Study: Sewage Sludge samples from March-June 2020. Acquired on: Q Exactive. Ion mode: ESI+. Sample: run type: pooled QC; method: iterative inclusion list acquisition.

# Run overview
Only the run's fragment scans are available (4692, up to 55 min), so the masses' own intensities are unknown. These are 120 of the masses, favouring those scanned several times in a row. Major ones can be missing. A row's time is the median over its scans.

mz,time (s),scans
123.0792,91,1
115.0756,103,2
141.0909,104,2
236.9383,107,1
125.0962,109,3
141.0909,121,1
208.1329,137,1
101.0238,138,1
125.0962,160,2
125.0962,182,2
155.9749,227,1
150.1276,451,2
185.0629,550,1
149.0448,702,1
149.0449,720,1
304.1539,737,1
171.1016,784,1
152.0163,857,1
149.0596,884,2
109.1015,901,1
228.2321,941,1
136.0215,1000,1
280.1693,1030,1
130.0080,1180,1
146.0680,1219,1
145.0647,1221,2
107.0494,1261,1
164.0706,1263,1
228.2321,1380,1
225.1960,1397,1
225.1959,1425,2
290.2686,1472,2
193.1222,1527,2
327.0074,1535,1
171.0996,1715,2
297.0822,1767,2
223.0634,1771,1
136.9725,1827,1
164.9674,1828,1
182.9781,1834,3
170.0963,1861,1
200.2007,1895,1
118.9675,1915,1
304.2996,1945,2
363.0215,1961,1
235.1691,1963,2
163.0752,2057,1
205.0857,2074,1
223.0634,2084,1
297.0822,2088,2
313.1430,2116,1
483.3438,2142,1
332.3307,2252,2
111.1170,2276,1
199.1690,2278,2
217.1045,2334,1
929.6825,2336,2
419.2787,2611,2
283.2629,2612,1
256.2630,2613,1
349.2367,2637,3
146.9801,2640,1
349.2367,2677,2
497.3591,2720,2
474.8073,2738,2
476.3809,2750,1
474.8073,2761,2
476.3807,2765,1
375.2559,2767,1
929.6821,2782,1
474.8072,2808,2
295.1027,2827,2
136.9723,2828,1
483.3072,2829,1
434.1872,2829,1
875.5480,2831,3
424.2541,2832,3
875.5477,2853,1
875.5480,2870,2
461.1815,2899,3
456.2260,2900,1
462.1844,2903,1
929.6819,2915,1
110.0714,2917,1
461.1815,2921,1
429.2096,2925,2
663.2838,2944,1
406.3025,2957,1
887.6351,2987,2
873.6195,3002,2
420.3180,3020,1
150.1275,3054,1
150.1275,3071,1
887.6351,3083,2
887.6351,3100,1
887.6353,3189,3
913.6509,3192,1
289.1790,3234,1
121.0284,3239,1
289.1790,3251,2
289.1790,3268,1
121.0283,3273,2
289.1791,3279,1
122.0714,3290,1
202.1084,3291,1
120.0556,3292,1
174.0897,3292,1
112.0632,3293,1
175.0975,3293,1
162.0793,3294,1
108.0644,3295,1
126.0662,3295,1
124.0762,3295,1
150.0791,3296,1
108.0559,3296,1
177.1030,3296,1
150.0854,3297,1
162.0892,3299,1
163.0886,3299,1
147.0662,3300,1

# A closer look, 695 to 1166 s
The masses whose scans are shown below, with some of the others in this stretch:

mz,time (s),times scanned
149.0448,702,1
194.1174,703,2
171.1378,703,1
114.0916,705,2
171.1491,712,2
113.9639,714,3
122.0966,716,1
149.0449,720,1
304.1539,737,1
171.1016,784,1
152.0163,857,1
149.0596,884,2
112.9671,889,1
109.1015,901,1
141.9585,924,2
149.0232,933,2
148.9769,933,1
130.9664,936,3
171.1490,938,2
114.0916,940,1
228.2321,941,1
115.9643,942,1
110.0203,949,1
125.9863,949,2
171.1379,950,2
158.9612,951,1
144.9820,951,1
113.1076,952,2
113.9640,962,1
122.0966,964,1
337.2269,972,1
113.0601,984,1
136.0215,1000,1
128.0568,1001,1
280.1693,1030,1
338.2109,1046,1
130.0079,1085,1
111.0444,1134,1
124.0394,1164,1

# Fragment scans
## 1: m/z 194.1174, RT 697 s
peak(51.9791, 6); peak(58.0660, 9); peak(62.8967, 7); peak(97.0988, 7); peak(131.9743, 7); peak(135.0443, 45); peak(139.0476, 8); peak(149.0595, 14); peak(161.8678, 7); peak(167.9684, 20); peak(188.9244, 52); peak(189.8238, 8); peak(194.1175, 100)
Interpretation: Ion formula C11H16NO2+; adduct and structure open. A better scan would help confirm this.

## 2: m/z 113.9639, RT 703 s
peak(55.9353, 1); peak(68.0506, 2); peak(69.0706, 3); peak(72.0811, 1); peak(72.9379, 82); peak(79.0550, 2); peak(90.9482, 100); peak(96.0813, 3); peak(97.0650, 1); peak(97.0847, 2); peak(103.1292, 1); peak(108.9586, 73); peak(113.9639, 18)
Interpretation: Reads as iron adduct ion (FeC2H4NO+). Confidence 0.97.

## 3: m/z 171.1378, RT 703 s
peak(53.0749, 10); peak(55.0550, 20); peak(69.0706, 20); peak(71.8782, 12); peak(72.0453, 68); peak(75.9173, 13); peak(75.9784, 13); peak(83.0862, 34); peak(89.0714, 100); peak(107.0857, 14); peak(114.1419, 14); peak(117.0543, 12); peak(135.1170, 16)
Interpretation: Likely formula C10H18O2 ([M+H]+, ion C10H19O2+).

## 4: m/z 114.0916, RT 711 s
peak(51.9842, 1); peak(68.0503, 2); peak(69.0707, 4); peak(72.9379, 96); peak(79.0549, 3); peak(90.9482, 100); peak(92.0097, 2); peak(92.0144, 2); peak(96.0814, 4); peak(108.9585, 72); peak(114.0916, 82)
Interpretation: Ion formula probably C6H12NO+. Much of the strong signal is not assigned to this ion.

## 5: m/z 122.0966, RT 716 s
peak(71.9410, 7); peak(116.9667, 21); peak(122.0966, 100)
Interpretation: Ion formula probably C8H12N+. A better scan would help confirm this.

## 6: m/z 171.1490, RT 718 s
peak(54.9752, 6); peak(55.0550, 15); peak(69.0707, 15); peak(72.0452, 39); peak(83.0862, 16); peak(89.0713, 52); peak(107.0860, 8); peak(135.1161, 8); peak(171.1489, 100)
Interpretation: Tentatively 3-Cyclohexyl-1,1-dimethylurea, CN(C)C(=O)NC1CCCCC1 (C9H18N2O, [M+H]+). Confidence 0.60.
Peak formulas, by exact mass: m/z 55.0550 C4H7+; m/z 69.0707 C5H9+; m/z 72.0452 C3H6NO+ (C6H13N lost); m/z 83.0862 C6H11+ (C3H8N2O lost); m/z 89.0713 C3H9N2O+ (C6H10 lost); m/z 107.0860 C8H11+; m/z 171.1489 C9H19N2O+ (precursor)
Possible structures for C9H18N2O [M+H]+ (probability): 3-Cyclohexyl-1,1-dimethylurea, CN(C)C(=O)NC1CCCCC1: 0.60; something else: 0.40

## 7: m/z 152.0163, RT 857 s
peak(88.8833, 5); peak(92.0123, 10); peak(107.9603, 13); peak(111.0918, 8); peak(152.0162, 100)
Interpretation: Ion formula probably C7H6NOS+.

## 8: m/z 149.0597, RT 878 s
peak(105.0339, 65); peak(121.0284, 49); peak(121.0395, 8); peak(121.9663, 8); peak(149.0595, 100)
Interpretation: Likely formula C9H8O2 ([M+H]+, ion C9H9O2+). Confidence 0.77.
Peak formulas, by exact mass: m/z 105.0339 C7H5O+ (C2H4O lost); m/z 121.0284 C7H5O2+ (C2H4 lost); m/z 149.0595 C9H9O2+ (precursor)

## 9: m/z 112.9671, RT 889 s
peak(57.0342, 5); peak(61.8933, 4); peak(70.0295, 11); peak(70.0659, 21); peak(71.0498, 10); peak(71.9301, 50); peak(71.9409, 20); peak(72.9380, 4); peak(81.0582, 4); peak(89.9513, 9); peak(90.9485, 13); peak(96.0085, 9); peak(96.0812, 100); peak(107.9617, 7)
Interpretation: Reads as inorganic or metal-containing ion. A better scan would help confirm this. Confidence 0.78.

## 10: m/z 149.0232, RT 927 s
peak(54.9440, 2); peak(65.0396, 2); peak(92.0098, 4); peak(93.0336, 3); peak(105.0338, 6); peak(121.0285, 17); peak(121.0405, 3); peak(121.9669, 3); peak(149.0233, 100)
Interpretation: Ion formula C8H5O3+; adduct and structure open. A better scan would help confirm this. Confidence 0.98.
Peak formulas, by exact mass: m/z 65.0396 C5H5+ (C3O3 lost); m/z 93.0336 C6H5O+ (C2O2 lost); m/z 105.0338 C7H5O+ (CO2 lost); m/z 121.0285 C7H5O2+ (CO lost); m/z 149.0233 C8H5O3+ (precursor)

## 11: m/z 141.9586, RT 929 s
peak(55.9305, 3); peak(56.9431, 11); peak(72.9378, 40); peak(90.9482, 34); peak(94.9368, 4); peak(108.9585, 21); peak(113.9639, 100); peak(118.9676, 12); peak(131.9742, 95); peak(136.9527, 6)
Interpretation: Reads as inorganic or metal-containing ion. Confidence 0.80.

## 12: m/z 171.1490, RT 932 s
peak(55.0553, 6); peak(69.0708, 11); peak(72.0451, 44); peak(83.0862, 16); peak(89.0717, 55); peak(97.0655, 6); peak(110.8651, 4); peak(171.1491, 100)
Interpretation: Likely formula C9H18N2O ([M+H]+, ion C9H19N2O+). Confidence 0.89.
Peak formulas, by exact mass: m/z 55.0553 C4H7+; m/z 69.0708 C5H9+; m/z 72.0451 C3H6NO+ (C6H13N lost); m/z 83.0862 C6H11+ (C3H8N2O lost); m/z 89.0717 C3H9N2O+ (C6H10 lost); m/z 97.0655 C6H9O+ (C3H10N2 lost); m/z 171.1491 C9H19N2O+ (precursor)
Possible structures for C9H18N2O [M+H]+ (probability): 3-Cyclohexyl-1,1-dimethylurea, CN(C)C(=O)NC1CCCCC1: 0.28; something else: 0.72

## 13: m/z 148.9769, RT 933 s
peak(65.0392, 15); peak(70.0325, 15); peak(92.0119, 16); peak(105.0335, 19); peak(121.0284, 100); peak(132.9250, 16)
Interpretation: Unassigned.

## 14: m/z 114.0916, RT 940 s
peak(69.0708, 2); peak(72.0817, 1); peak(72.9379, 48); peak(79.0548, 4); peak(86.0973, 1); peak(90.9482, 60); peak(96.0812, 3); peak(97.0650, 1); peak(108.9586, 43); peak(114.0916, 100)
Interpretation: Ion formula probably C6H12NO+. Much of the strong signal is not assigned to this ion.

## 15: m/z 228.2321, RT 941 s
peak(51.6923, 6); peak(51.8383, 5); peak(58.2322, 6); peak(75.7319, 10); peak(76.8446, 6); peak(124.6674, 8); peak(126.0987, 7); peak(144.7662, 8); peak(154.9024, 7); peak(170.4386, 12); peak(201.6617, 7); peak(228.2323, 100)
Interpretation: Ion formula C14H30NO+; adduct and structure open. A better scan would help confirm this.

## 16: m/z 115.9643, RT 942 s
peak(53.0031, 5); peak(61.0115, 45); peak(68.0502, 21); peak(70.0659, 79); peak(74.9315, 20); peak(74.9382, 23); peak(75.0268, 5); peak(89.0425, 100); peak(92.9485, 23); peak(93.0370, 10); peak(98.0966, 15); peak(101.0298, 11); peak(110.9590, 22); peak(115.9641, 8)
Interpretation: Reads as inorganic or metal-containing ion. A better scan would help confirm this. Confidence 0.78.

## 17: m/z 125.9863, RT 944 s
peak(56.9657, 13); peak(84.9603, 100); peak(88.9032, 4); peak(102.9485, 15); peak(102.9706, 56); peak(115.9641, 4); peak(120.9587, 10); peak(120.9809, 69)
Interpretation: Reads as inorganic or metal-containing ion. Confidence 0.80.

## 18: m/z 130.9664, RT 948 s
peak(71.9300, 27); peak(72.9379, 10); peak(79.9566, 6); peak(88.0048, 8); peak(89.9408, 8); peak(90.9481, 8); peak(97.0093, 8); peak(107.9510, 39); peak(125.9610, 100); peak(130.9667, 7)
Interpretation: Reads as inorganic or metal-containing ion. Confidence 0.80.

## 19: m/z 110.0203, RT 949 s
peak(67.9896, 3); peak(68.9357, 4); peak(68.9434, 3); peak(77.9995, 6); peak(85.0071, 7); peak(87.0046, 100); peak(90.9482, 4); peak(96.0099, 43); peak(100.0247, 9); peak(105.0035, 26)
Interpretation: Reads as inorganic or metal-containing ion. Confidence 0.92.

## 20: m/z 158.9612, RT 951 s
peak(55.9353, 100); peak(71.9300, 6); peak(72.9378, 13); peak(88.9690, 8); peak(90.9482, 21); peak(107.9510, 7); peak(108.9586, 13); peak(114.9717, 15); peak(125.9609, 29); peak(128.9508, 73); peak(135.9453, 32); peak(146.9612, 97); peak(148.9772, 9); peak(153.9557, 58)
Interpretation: Reads as inorganic or metal-containing ion. Confidence 0.80.

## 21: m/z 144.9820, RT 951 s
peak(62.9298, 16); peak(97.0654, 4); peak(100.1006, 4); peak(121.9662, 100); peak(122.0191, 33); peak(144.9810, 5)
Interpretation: Reads as inorganic or metal-containing ion. A better scan would help confirm this. Confidence 0.78.

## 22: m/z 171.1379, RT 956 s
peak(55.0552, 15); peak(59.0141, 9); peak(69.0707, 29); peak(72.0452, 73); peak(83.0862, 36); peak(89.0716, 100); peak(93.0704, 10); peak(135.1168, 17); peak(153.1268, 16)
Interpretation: Likely formula C10H18O2 ([M+H]+, ion C10H19O2+).

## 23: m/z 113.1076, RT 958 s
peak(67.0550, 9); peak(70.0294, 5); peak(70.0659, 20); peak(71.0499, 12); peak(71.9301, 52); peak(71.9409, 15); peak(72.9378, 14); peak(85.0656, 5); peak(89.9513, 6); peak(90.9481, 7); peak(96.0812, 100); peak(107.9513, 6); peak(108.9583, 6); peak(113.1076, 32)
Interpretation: Likely formula C6H12N2 ([M+H]+, ion C6H13N2+). Confidence 0.71.
Peak formulas, by exact mass: m/z 67.0550 C5H7+ (CH6N2 lost); m/z 70.0659 C4H8N+ (C2H5N lost); m/z 96.0812 C6H10N+ (NH3 lost); m/z 113.1076 C6H13N2+ (precursor)

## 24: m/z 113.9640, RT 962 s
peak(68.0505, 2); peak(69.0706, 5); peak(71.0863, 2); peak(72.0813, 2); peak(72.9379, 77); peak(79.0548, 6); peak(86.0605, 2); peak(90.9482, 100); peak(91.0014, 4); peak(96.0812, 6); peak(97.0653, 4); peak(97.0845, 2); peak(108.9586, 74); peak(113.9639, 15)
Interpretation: Reads as iron adduct ion (FeC2H4NO+). Confidence 0.97.

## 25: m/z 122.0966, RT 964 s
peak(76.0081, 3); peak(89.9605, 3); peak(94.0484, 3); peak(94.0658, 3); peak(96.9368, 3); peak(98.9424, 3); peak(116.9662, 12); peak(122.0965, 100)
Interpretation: Ion formula probably C8H12N+. A better scan would help confirm this.

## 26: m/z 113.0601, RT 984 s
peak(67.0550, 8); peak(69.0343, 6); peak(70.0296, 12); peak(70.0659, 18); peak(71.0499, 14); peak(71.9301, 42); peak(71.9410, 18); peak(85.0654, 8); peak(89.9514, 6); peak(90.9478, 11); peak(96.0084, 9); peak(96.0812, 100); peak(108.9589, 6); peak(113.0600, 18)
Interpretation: Mass differences fit C2H2O to 71.0499.

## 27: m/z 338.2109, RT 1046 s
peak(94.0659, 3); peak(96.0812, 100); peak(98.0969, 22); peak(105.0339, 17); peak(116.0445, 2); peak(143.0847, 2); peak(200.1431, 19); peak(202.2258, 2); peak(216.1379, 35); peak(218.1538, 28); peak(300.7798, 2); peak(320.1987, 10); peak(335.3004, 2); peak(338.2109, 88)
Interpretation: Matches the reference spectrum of lobeline. Formula C22H27NO2, ion [M+H]+, structure c1(C(O)CC2CCCC(CC(=O)c3ccccc3)N2C)ccccc1.
Peak formulas, by exact mass: m/z 94.0659 C6H8N+; m/z 96.0812 C6H10N+; m/z 98.0969 C6H12N+; m/z 105.0339 C7H5O+ benzoyl; m/z 200.1431 C14H18N+; m/z 218.1538 C14H20NO+; m/z 338.2109 C22H28NO2+ (precursor)

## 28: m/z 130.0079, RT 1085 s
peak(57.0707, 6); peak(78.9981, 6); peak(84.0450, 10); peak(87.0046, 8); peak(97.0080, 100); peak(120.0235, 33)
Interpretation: Reads as aluminium adduct ion (AlC3H5NO3+). Confidence 0.52.

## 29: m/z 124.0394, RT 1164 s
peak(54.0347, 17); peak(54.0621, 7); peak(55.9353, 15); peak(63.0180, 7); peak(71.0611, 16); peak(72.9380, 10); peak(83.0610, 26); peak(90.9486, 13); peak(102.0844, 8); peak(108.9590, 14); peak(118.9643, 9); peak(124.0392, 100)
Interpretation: Ion formula probably C6H6NO2+. The call may need more than this one scan.

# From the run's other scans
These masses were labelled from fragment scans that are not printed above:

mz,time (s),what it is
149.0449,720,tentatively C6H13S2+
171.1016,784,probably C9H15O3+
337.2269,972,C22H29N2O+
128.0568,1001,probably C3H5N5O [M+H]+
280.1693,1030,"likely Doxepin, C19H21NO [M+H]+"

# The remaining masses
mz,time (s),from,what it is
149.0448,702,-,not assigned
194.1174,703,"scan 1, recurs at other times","probably C11H16NO2+ (perhaps background, or a peak's tail)"
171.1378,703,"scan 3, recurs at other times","probably C10H18O2 [M+H]+ (perhaps background, or a peak's tail)"
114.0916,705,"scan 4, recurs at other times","tentatively C6H12NO+ (the spectrum may be mixed) (perhaps background, or a peak's tail)"
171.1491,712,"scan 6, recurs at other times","tentatively 3-Cyclohexyl-1,1-dimethylurea, C9H18N2O [M+H]+ (perhaps background, or a peak's tail)"
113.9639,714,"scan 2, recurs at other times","probably an iron adduct ion (perhaps background, or a peak's tail)"
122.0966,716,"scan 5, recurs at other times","tentatively C8H12N+ (perhaps background, or a peak's tail)"
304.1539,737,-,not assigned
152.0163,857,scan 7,tentatively C7H6NOS+
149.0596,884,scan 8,probably C9H8O2 [M+H]+
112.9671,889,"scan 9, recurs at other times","probably an inorganic or metal-containing ion (perhaps background, or a peak's tail)"
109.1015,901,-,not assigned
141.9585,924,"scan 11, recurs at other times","probably an inorganic or metal-containing ion (perhaps background, or a peak's tail)"
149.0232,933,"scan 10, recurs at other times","probably C8H5O3+ (perhaps background, or a peak's tail)"
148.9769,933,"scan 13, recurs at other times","not assigned (perhaps background, or a peak's tail)"
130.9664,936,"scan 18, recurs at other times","probably an inorganic or metal-containing ion (perhaps background, or a peak's tail)"
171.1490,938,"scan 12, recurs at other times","probably C9H18N2O [M+H]+ (perhaps background, or a peak's tail)"
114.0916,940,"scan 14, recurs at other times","tentatively C6H12NO+ (the spectrum may be mixed) (perhaps background, or a peak's tail)"
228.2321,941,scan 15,probably C14H30NO+
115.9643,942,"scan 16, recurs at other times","probably an inorganic or metal-containing ion (perhaps background, or a peak's tail)"
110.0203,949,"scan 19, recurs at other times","probably an inorganic or metal-containing ion (perhaps background, or a peak's tail)"
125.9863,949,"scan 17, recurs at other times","probably an inorganic or metal-containing ion (perhaps background, or a peak's tail)"
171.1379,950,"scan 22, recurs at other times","probably C10H18O2 [M+H]+ (perhaps background, or a peak's tail)"
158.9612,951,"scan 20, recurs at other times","probably an inorganic or metal-containing ion (perhaps background, or a peak's tail)"
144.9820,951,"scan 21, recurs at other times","probably an inorganic or metal-containing ion (perhaps background, or a peak's tail)"
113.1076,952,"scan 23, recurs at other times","probably C6H12N2 [M+H]+ (perhaps background, or a peak's tail)"
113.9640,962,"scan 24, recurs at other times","probably an iron adduct ion (perhaps background, or a peak's tail)"
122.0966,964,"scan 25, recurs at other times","tentatively C8H12N+ (perhaps background, or a peak's tail)"
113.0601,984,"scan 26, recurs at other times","not assigned (perhaps background, or a peak's tail)"
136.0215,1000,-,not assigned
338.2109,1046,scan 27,"putatively lobeline, C22H27NO2 [M+H]+"
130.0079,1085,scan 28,probably an aluminium adduct ion
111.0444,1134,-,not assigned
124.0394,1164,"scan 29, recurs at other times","tentatively C6H6NO2+ (perhaps background, or a peak's tail)"